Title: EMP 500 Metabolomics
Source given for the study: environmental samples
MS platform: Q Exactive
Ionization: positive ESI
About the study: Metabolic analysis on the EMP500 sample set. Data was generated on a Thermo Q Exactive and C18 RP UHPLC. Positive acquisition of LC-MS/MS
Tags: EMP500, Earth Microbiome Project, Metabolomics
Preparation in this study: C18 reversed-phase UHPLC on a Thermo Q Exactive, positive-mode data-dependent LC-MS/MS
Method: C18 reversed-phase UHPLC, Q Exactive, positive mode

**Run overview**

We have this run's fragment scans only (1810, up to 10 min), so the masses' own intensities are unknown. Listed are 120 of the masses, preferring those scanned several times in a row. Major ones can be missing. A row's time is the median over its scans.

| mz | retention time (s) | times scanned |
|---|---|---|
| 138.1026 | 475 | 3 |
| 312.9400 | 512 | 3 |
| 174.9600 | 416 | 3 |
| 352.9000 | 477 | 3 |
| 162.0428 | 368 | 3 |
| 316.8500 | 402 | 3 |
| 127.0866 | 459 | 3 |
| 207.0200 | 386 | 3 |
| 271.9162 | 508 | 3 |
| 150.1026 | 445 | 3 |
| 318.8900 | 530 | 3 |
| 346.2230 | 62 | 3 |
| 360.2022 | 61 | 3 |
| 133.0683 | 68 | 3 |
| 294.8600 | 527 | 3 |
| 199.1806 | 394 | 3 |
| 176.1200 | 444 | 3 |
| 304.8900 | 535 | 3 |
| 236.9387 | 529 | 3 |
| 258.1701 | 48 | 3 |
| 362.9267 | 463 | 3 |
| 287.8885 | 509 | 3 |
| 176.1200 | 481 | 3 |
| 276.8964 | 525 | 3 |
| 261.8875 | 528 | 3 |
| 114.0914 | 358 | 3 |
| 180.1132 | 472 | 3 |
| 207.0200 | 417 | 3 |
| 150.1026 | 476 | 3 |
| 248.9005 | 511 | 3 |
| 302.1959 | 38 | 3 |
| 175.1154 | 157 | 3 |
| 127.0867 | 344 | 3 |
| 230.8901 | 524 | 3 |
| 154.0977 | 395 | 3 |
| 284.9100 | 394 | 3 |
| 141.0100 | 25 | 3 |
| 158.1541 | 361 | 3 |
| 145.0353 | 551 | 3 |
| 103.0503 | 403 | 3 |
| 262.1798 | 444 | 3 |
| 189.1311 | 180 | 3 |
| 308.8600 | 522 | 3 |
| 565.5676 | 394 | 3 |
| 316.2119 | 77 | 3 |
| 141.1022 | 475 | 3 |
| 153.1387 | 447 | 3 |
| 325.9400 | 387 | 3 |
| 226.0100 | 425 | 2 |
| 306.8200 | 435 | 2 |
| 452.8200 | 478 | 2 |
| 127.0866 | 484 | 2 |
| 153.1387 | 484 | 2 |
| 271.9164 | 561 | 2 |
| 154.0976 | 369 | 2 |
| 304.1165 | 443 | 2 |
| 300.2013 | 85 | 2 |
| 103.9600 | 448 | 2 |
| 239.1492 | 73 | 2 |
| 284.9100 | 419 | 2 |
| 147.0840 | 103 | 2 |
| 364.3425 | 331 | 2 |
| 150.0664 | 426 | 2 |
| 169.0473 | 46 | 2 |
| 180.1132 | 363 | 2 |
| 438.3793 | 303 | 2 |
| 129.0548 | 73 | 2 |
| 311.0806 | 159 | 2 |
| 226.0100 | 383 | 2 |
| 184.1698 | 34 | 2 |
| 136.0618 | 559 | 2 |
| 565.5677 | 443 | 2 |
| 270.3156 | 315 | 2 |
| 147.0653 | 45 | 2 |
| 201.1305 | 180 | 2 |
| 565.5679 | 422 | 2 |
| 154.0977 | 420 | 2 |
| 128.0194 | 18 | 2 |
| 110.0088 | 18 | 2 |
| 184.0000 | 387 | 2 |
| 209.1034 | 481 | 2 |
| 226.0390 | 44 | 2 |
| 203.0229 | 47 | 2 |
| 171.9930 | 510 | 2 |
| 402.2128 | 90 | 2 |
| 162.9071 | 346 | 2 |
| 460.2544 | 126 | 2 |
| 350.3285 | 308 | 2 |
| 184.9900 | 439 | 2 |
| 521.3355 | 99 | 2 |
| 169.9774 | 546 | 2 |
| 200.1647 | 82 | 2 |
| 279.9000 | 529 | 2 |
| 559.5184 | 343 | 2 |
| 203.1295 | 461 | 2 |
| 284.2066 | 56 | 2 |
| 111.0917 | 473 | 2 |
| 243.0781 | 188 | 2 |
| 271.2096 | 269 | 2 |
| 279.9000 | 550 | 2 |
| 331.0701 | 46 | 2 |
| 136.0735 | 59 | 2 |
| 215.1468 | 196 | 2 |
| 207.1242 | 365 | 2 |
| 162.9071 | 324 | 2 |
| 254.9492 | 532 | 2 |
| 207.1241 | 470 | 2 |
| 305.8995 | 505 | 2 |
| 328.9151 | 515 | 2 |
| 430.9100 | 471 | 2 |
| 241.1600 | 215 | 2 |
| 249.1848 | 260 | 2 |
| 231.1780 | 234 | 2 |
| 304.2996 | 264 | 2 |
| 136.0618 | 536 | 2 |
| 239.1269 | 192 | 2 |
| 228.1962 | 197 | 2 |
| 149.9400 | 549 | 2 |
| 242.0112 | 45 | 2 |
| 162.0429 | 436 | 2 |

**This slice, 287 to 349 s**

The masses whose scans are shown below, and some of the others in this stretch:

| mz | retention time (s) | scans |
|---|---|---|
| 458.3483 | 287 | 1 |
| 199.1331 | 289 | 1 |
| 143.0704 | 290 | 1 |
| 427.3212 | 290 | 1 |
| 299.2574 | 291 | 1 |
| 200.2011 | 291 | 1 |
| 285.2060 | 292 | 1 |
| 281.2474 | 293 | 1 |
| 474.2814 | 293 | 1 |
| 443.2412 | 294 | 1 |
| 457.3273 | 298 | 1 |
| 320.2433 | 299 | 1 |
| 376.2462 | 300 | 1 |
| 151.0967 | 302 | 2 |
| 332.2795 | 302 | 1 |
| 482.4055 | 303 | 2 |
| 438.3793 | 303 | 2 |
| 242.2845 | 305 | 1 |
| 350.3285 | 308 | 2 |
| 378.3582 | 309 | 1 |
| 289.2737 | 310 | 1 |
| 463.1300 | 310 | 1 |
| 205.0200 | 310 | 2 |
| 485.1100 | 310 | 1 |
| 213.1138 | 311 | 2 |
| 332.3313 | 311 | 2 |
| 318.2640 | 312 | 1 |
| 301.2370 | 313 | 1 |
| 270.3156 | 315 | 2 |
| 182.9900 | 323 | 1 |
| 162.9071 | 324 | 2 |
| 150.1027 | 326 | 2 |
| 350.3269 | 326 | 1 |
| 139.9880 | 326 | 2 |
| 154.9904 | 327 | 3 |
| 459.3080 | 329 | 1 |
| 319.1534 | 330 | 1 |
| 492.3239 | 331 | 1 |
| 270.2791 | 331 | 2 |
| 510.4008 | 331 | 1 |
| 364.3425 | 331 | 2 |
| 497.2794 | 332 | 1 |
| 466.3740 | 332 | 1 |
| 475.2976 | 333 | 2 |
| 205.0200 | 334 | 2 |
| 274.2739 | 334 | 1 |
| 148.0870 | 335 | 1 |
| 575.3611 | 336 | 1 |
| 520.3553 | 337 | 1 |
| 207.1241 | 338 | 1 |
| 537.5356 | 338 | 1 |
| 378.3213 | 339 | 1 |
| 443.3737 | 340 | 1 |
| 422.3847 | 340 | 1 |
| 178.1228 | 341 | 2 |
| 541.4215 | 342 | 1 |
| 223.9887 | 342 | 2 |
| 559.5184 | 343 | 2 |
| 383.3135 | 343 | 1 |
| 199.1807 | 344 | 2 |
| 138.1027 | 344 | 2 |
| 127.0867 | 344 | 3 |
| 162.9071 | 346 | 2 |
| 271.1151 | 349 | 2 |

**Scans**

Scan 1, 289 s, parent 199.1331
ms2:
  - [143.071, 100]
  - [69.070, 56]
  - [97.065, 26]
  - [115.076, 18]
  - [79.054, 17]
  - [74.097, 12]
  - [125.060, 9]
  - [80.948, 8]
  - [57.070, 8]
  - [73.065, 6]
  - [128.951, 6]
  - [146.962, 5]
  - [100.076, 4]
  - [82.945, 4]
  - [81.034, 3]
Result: The ion is C11H19O3+.
Peak assignments: 57.070 = C4H9+; 69.070 = C5H9+; 73.065 = C4H9O+; 79.054 = C6H7+; 97.065 = C6H9O+; 115.076 = C6H11O2+ loss of C5H8O; 125.060 = C7H9O2+ loss of C4H10O; 143.071 = C7H11O3+ loss of C4H8

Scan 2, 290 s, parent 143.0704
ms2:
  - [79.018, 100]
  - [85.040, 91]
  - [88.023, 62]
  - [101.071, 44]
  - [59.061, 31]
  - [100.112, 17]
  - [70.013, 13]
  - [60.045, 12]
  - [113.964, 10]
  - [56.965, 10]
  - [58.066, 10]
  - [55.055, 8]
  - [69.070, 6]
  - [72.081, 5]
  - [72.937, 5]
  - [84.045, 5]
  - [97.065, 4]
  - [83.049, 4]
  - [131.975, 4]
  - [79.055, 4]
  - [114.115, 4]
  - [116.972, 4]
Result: Likely formula C7H10O3 ([M+H]+, ion C7H11O3+). Much of the strong signal is not assigned to this ion.

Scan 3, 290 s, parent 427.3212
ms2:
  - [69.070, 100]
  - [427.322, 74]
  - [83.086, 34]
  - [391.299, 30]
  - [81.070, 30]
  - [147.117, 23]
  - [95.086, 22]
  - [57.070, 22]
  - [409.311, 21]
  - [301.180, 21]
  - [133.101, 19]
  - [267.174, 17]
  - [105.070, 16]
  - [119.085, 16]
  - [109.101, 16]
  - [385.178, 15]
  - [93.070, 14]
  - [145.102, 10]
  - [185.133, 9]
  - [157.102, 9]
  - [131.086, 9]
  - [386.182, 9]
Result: The ion is C28H43O3+. Likely class: Steroids and steroid derivatives.
Peak assignments: 57.070 = C4H9+; 69.070 = C5H9+; 81.070 = C6H9+; 83.086 = C6H11+; 93.070 = C7H9+; 95.086 = C7H11+; 105.070 = C8H9+; 109.101 = C8H13+; 119.085 = C9H11+; 131.086 = C10H11+; 133.101 = C10H13+; 145.102 = C11H13+; 147.117 = C11H15+; 157.102 = C12H13+; 185.133 = C14H17+; 267.174 = C19H23O+; 301.180 = C19H25O3+; 391.299 = C28H39O+ loss of 2 H2O; 409.311 = C28H41O2+ loss of H2O; 427.322 = precursor

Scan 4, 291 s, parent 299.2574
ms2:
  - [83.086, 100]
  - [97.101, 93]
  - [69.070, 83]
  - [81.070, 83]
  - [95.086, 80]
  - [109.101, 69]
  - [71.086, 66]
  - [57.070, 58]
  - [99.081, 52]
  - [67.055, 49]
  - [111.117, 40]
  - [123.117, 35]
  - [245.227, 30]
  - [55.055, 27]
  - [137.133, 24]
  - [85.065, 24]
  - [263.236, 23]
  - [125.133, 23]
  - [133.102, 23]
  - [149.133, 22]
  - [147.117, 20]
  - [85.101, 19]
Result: The ion is C18H35O3+.
Peak assignments: 55.055 = C4H7+; 57.070 = C4H9+; 67.055 = C5H7+; 69.070 = C5H9+; 71.086 = C5H11+; 81.070 = C6H9+; 83.086 = C6H11+; 85.065 = C5H9O+; 85.101 = C6H13+; 95.086 = C7H11+; 97.101 = C7H13+; 99.081 = C6H11O+; 109.101 = C8H13+; 111.117 = C8H15+; 123.117 = C9H15+; 125.133 = C9H17+; 133.102 = C10H13+; 137.133 = C10H17+; 147.117 = C11H15+; 149.133 = C11H17+; 245.227 = C18H29+ loss of 3 H2O; 263.236 = C18H31O+ loss of 2 H2O

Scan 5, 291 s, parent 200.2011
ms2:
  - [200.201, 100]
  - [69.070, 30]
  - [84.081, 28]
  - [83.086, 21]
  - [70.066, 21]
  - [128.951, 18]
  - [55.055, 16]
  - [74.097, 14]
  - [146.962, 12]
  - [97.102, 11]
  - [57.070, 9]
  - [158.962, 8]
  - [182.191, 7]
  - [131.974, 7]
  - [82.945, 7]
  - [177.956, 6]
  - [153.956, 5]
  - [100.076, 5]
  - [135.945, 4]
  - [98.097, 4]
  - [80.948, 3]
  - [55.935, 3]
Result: Likely formula C12H25NO ([M+H]+, ion C12H26NO+).
Peak assignments: 55.055 = C4H7+; 57.070 = C4H9+; 69.070 = C5H9+; 70.066 = C4H8N+; 74.097 = C4H12N+; 83.086 = C6H11+; 84.081 = C5H10N+; 97.102 = C7H13+; 98.097 = C6H12N+; 100.076 = C5H10NO+; 182.191 = C12H24N+ loss of H2O; 200.201 = precursor

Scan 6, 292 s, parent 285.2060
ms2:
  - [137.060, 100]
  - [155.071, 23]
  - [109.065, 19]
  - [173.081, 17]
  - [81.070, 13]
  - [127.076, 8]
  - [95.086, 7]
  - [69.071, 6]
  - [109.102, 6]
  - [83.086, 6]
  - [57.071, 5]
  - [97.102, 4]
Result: Likely formula C16H28O4 ([M+H]+, ion C16H29O4+).
Ranked candidates for C16H28O4 [M+H]+: dibutyl oct-4-enedioate, CCCCOC(=O)CCC=CCCC(=O)OCCCC, p=0.43; CC(C)COC(=O)CCC=CCCC(=O)OCC(C)C (in silico), p=0.06; dibutyl 2,5-dimethylhex-3-enedioate, CCCCOC(=O)C(C)C=CC(C)C(=O)OCCCC, p=0.03; other, p=0.48
Peak assignments: 57.071 = C4H9+; 69.071 = C5H9+; 81.070 = C6H9+; 83.086 = C6H11+; 95.086 = C7H11+; 97.102 = C7H13+; 109.065 = C7H9O+; 109.102 = C8H13+; 127.076 = C7H11O2+; 137.060 = C8H9O2+; 155.071 = C8H11O3+; 173.081 = C8H13O4+

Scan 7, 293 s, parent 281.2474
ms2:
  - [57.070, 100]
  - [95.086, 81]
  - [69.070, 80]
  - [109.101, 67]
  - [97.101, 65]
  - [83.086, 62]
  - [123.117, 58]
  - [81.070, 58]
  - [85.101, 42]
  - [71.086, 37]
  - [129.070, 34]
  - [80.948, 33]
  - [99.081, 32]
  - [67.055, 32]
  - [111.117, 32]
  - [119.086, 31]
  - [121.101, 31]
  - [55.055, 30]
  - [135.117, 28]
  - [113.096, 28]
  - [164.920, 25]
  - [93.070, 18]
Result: The ion is C18H33O2+.
Peak assignments: 55.055 = C4H7+; 57.070 = C4H9+; 67.055 = C5H7+; 69.070 = C5H9+; 71.086 = C5H11+; 81.070 = C6H9+; 83.086 = C6H11+; 85.101 = C6H13+; 93.070 = C7H9+; 95.086 = C7H11+; 97.101 = C7H13+; 99.081 = C6H11O+; 109.101 = C8H13+; 111.117 = C8H15+; 113.096 = C7H13O+; 119.086 = C9H11+; 121.101 = C9H13+; 123.117 = C9H15+; 135.117 = C10H15+

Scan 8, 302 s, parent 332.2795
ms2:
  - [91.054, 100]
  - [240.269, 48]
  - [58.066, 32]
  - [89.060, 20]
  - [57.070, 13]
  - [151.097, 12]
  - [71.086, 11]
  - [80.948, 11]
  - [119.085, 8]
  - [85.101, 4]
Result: The ion is C18H38NO4+. This scan alone may not settle the call.
Peak assignments: 57.070 = C4H9+; 71.086 = C5H11+; 91.054 = C7H7+; 119.085 = C9H11+; 151.097 = C6H15O4+; 240.269 = C16H34N+ loss of C2H4O4

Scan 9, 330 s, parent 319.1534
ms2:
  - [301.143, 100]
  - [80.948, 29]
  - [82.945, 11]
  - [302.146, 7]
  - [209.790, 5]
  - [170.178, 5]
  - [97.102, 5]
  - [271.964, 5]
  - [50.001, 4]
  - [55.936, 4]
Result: Mass differences fit H2O to 301.143. Candidate ion formulas, none certain: C18H23O5+, score 0.93. If right, neutral C18H22O5, [M+H]+. Under C18H23O5+: fragment formulas: 301.143 C18H21O4+, 97.102 C7H13+.

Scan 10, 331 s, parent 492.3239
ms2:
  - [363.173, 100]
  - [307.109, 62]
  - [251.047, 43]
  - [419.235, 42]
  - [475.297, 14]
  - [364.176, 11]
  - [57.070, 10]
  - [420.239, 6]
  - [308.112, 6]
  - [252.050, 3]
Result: [M+NH4]+ of C28H43O4P; best candidate, uncertain: bis(2,4-ditert-butylphenyl) hydrogen phosphate, CC(C)(C)c1ccc(OP(=O)(O)Oc2ccc(C(C)(C)C)cc2C(C)(C)C)c(C(C)(C)C)c1. Likely class: Organic phosphoric acids and derivatives.
Ranked candidates for C28H43O4P [M+NH4]+: bis(2,4-ditert-butylphenyl) hydrogen phosphate, CC(C)(C)c1ccc(OP(=O)(O)Oc2ccc(C(C)(C)C)cc2C(C)(C)C)c(C(C)(C)C)c1, p=0.64; bis(2,6-ditert-butylphenyl) hydrogen phosphate, CC(C)(C)c1cccc(C(C)(C)C)c1OP(=O)(O)Oc1c(C(C)(C)C)cccc1C(C)(C)C, p=0.04; bis(3,5-ditert-butylphenyl) hydrogen phosphate, CC(C)(C)c1cc(OP(=O)(O)Oc2cc(C(C)(C)C)cc(C(C)(C)C)c2)cc(C(C)(C)C)c1, p=0.03; other, p=0.29
Peak assignments: 57.070 = C4H9+; 251.047 = C12H12O4P+; 307.109 = C16H20O4P+; 363.173 = C20H28O4P+; 419.235 = C24H36O4P+ loss of C4H11N; 475.297 = C28H44O4P+ loss of NH3

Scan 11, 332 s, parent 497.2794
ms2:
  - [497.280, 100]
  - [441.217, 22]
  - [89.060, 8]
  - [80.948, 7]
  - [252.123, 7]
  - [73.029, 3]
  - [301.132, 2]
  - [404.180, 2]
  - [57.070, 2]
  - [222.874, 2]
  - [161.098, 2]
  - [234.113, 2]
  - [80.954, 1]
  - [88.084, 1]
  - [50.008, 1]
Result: Comes out with scan 10, and the two masses fit one molecule, C28H43O4P, as [M+NH4]+ there and [M+Na]+ here. Going by this scan only: [M+H]+ of C24H40N4O5S; best candidate, uncertain: Cc1c(C)c(S(=O)(=O)NC(N)=NCCCC(N)C(=O)OC(C)(C)C)c(C)c2c1OC(C)(C)CC2. This scan alone may not settle the call.
Ranked candidates for C24H40N4O5S [M+H]+: Cc1c(C)c(S(=O)(=O)NC(N)=NCCCC(N)C(=O)OC(C)(C)C)c(C)c2c1OC(C)(C)CC2, p=0.53; other, p=0.47
Peak assignments: 57.070 = C4H9+; 73.029 = C3H5O2+; 234.113 = C13H16NO3+; 252.123 = C13H18NO4+; 441.217 = C20H33N4O5S+ loss of C4H8; 497.280 = precursor

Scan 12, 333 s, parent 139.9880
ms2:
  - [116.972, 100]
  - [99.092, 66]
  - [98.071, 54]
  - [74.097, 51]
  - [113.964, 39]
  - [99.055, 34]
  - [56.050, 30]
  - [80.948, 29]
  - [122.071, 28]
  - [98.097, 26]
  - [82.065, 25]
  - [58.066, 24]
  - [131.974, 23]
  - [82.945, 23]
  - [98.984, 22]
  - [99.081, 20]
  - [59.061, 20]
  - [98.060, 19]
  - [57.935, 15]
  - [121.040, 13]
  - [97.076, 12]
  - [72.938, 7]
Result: Likely inorganic or metal-containing ion. This scan alone may not settle the call.

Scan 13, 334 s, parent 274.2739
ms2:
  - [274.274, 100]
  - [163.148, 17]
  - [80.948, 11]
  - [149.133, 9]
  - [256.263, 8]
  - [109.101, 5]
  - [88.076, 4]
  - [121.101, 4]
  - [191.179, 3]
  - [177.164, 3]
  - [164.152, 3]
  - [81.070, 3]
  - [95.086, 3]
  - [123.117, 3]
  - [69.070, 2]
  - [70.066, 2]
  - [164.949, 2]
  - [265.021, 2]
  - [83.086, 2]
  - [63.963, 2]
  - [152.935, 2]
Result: Ion formula probably C16H36NO2+.

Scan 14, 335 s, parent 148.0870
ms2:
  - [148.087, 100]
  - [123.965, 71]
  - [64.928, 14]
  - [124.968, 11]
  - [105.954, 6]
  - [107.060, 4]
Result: Likely formula C8H9N3 ([M+H]+, ion C8H10N3+).

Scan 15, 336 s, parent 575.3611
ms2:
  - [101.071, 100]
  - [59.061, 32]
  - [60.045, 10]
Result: By mass alone: 101.071 C4H9N2O+, 60.045 C2H6NO+, 59.061 C2H7N2+.

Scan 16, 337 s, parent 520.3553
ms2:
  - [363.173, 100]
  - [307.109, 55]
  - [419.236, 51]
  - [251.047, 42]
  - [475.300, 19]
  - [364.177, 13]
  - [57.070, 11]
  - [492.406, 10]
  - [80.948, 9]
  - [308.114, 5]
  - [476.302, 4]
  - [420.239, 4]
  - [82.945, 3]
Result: [M+NH4]+ of C30H47O4P; best candidate, uncertain: bis(2,4-ditert-butylphenyl) ethyl phosphate, CCOP(=O)(Oc1ccc(C(C)(C)C)cc1C(C)(C)C)Oc1ccc(C(C)(C)C)cc1C(C)(C)C.
Ranked candidates for C30H47O4P [M+NH4]+: bis(2,4-ditert-butylphenyl) ethyl phosphate, CCOP(=O)(Oc1ccc(C(C)(C)C)cc1C(C)(C)C)Oc1ccc(C(C)(C)C)cc1C(C)(C)C, p=0.66; other, p=0.34
Peak assignments: 57.070 = C4H9+; 251.047 = C12H12O4P+; 307.109 = C16H20O4P+; 363.173 = C20H28O4P+; 419.236 = C24H36O4P+; 475.300 = C28H44O4P+ loss of C2H7N

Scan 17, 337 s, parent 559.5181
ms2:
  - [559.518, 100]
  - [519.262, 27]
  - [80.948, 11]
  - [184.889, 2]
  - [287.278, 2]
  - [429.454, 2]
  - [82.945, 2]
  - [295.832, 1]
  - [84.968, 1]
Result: The ion is C34H68N2NaO2+. This ion alone may not settle the call.

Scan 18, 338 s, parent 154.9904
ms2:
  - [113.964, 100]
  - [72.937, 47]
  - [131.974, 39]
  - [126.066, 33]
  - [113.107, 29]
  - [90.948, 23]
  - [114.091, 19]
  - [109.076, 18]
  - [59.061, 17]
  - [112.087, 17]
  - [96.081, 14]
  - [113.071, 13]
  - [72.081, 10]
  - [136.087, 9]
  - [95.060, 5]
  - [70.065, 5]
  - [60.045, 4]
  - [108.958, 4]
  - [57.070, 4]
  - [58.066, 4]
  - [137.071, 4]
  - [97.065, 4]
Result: Likely iron adduct ion: FeC4H7N2O+.

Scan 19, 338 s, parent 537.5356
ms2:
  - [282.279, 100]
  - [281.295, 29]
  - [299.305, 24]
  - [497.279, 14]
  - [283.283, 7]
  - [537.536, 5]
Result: [M+H]+ of C34H68N2O2; a weak lead is N-[2-(hexadecanoylamino)ethyl]hexadecanamide, CCCCCCCCCCCCCCCC(=O)NCCNC(=O)CCCCCCCCCCCCCCC or something close to it. Likely class: Fatty Acyls.
Peak assignments: 281.295 = C18H37N2+; 282.279 = C18H36NO+; 299.305 = C18H39N2O+; 537.536 = precursor

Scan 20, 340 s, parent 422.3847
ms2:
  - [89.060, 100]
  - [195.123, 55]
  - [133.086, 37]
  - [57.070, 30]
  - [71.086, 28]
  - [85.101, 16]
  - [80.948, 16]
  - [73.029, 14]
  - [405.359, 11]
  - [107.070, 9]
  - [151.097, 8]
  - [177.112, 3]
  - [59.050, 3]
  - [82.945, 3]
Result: [M+NH4]+ of C23H48O5; a weak lead is 2-[2-[2-(2-pentadecoxyethoxy)ethoxy]ethoxy]ethanol, CCCCCCCCCCCCCCCOCCOCCOCCOCCO or something close to it. Likely class: Organooxygen compounds.
Peak assignments: 57.070 = C4H9+; 71.086 = C5H11+; 73.029 = C3H5O2+; 85.101 = C6H13+; 107.070 = C4H11O3+; 151.097 = C6H15O4+; 195.123 = C8H19O5+; 405.359 = C23H49O5+ loss of NH3

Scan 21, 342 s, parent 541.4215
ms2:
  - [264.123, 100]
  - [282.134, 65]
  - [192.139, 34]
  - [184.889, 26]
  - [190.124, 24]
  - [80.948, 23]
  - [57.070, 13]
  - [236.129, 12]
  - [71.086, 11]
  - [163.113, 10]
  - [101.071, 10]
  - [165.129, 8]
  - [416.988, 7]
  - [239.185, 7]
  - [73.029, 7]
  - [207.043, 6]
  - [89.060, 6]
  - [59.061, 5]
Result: Ion formula probably C30H57N2O6+. This ion alone may not settle the call.
Peak assignments: 57.070 = C4H9+; 59.061 = C2H7N2+; 71.086 = C5H11+; 73.029 = C3H5O2+; 101.071 = C4H9N2O+; 163.113 = C11H15O+; 190.124 = C12H16NO+; 192.139 = C12H18NO+; 236.129 = C13H18NO3+; 264.123 = C14H18NO4+; 282.134 = C14H20NO5+

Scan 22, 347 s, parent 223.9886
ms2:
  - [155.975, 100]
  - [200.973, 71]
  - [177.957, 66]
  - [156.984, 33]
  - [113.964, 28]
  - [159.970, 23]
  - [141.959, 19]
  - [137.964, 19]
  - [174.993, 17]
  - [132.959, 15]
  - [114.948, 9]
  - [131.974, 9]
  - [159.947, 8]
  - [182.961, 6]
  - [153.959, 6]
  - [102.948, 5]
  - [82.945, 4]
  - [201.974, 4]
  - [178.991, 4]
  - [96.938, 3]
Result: Likely inorganic or metal-containing ion.

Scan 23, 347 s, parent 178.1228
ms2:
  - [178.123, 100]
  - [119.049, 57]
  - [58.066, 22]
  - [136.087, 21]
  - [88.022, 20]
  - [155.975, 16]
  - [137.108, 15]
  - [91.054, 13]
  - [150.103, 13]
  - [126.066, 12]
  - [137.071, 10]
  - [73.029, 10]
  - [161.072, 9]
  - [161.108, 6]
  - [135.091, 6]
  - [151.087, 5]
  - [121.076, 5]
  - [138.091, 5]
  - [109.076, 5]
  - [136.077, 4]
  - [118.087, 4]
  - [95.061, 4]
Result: The ion is C11H16NO+.

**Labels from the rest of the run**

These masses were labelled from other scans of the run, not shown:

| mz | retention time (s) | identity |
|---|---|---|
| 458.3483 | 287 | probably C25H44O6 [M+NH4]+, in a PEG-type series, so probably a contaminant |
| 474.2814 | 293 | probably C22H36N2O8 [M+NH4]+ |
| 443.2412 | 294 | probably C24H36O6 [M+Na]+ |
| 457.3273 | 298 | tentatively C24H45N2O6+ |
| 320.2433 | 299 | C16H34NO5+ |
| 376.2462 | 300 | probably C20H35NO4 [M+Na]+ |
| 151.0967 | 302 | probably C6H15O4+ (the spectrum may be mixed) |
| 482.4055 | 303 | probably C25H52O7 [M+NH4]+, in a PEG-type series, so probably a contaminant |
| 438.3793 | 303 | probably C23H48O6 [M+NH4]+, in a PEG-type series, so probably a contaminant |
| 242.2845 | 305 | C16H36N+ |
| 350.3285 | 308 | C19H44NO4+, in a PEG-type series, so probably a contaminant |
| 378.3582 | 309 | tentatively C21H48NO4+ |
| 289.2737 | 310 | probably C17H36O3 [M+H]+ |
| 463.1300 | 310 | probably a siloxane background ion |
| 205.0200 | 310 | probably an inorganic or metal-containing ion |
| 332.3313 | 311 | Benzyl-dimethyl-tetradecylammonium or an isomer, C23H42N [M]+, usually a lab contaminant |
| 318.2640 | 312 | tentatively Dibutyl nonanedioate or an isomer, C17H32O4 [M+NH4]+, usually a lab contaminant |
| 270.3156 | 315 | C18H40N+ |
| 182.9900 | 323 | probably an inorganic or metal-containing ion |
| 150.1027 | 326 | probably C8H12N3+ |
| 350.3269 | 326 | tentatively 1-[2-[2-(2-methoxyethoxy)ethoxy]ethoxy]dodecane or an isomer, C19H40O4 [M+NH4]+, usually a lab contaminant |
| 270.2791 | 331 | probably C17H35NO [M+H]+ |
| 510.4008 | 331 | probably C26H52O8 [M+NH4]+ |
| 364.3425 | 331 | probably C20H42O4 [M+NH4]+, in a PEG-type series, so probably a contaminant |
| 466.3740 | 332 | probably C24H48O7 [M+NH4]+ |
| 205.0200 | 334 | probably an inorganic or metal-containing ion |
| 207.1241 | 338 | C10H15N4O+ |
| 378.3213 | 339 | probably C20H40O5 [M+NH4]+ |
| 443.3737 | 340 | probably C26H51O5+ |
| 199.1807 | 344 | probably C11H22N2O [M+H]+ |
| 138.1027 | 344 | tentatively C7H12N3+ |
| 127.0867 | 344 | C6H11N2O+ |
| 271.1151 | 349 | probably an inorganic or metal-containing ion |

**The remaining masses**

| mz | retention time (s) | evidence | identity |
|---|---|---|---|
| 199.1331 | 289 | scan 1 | C11H19O3+ |
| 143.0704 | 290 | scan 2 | probably C7H10O3 [M+H]+ (the spectrum may be mixed) |
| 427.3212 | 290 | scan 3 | C28H43O3+ |
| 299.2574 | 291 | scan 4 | C18H35O3+ |
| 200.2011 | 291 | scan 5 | probably C12H25NO [M+H]+ |
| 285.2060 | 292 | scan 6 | probably C16H28O4 [M+H]+ |
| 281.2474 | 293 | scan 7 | C18H33O2+ |
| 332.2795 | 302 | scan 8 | probably C18H38NO4+ |
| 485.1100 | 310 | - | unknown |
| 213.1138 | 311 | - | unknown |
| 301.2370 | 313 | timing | probably [M+H]+ of the molecule that gives 318.2640 (tentatively Dibutyl nonanedioate or an isomer), usually a lab contaminant |
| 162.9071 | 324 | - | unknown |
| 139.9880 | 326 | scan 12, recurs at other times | probably an inorganic or metal-containing ion (perhaps background, or a peak's tail) |
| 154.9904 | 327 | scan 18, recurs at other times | probably an iron adduct ion (perhaps background, or a peak's tail) |
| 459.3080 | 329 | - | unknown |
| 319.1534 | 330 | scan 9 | unknown |
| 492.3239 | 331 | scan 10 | tentatively bis(2,4-ditert-butylphenyl) hydrogen phosphate, C28H43O4P [M+NH4]+, usually a lab contaminant |
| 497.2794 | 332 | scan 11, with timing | tentatively Cc1c(C)c(S(=O)(=O)NC(N)=NCCCC(N)C(=O)OC(C)(C)C)c(C)c2c1OC(C)(C)CC2, C24H40N4O5S [M+H]+, though it may just be [M+Na]+ of the molecule that gives 492.3239 (C28H43O4P), usually a lab contaminant |
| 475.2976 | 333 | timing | probably [M+H]+ of the molecule that gives 492.3239 (C28H43O4P), usually a lab contaminant |
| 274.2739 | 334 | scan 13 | tentatively C16H36NO2+ |
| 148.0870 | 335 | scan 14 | probably C8H9N3 [M+H]+ |
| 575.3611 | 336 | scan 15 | unknown |
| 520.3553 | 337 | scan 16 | tentatively bis(2,4-ditert-butylphenyl) ethyl phosphate, C30H47O4P [M+NH4]+, usually a lab contaminant |
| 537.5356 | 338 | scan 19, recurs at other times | tentatively N-[2-(hexadecanoylamino)ethyl]hexadecanamide or an isomer, C34H68N2O2 [M+H]+, usually a lab contaminant (perhaps background, or a peak's tail) |
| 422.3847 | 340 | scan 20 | tentatively 2-[2-[2-(2-pentadecoxyethoxy)ethoxy]ethoxy]ethanol or an isomer, C23H48O5 [M+NH4]+, usually a lab contaminant |
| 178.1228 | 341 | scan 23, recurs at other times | probably C11H16NO+ (perhaps background, or a peak's tail) |
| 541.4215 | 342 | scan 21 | tentatively C30H57N2O6+ |
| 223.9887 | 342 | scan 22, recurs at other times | probably an inorganic or metal-containing ion (perhaps background, or a peak's tail) |
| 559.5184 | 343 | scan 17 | probably C34H68N2NaO2+ |
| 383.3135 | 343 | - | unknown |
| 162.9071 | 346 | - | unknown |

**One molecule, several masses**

- At 312 s, 2 masses probably come from one molecule, tentatively Dibutyl nonanedioate or an isomer (C17H32O4), usually a lab contaminant: 318.2640 [M+NH4]+ and 301.2370 [M+H]+.
- At 331 s, 2 masses probably come from one molecule, tentatively bis(2,4-ditert-butylphenyl) hydrogen phosphate (C28H43O4P), usually a lab contaminant: 492.3239 [M+NH4]+ and 475.2976 [M+H]+.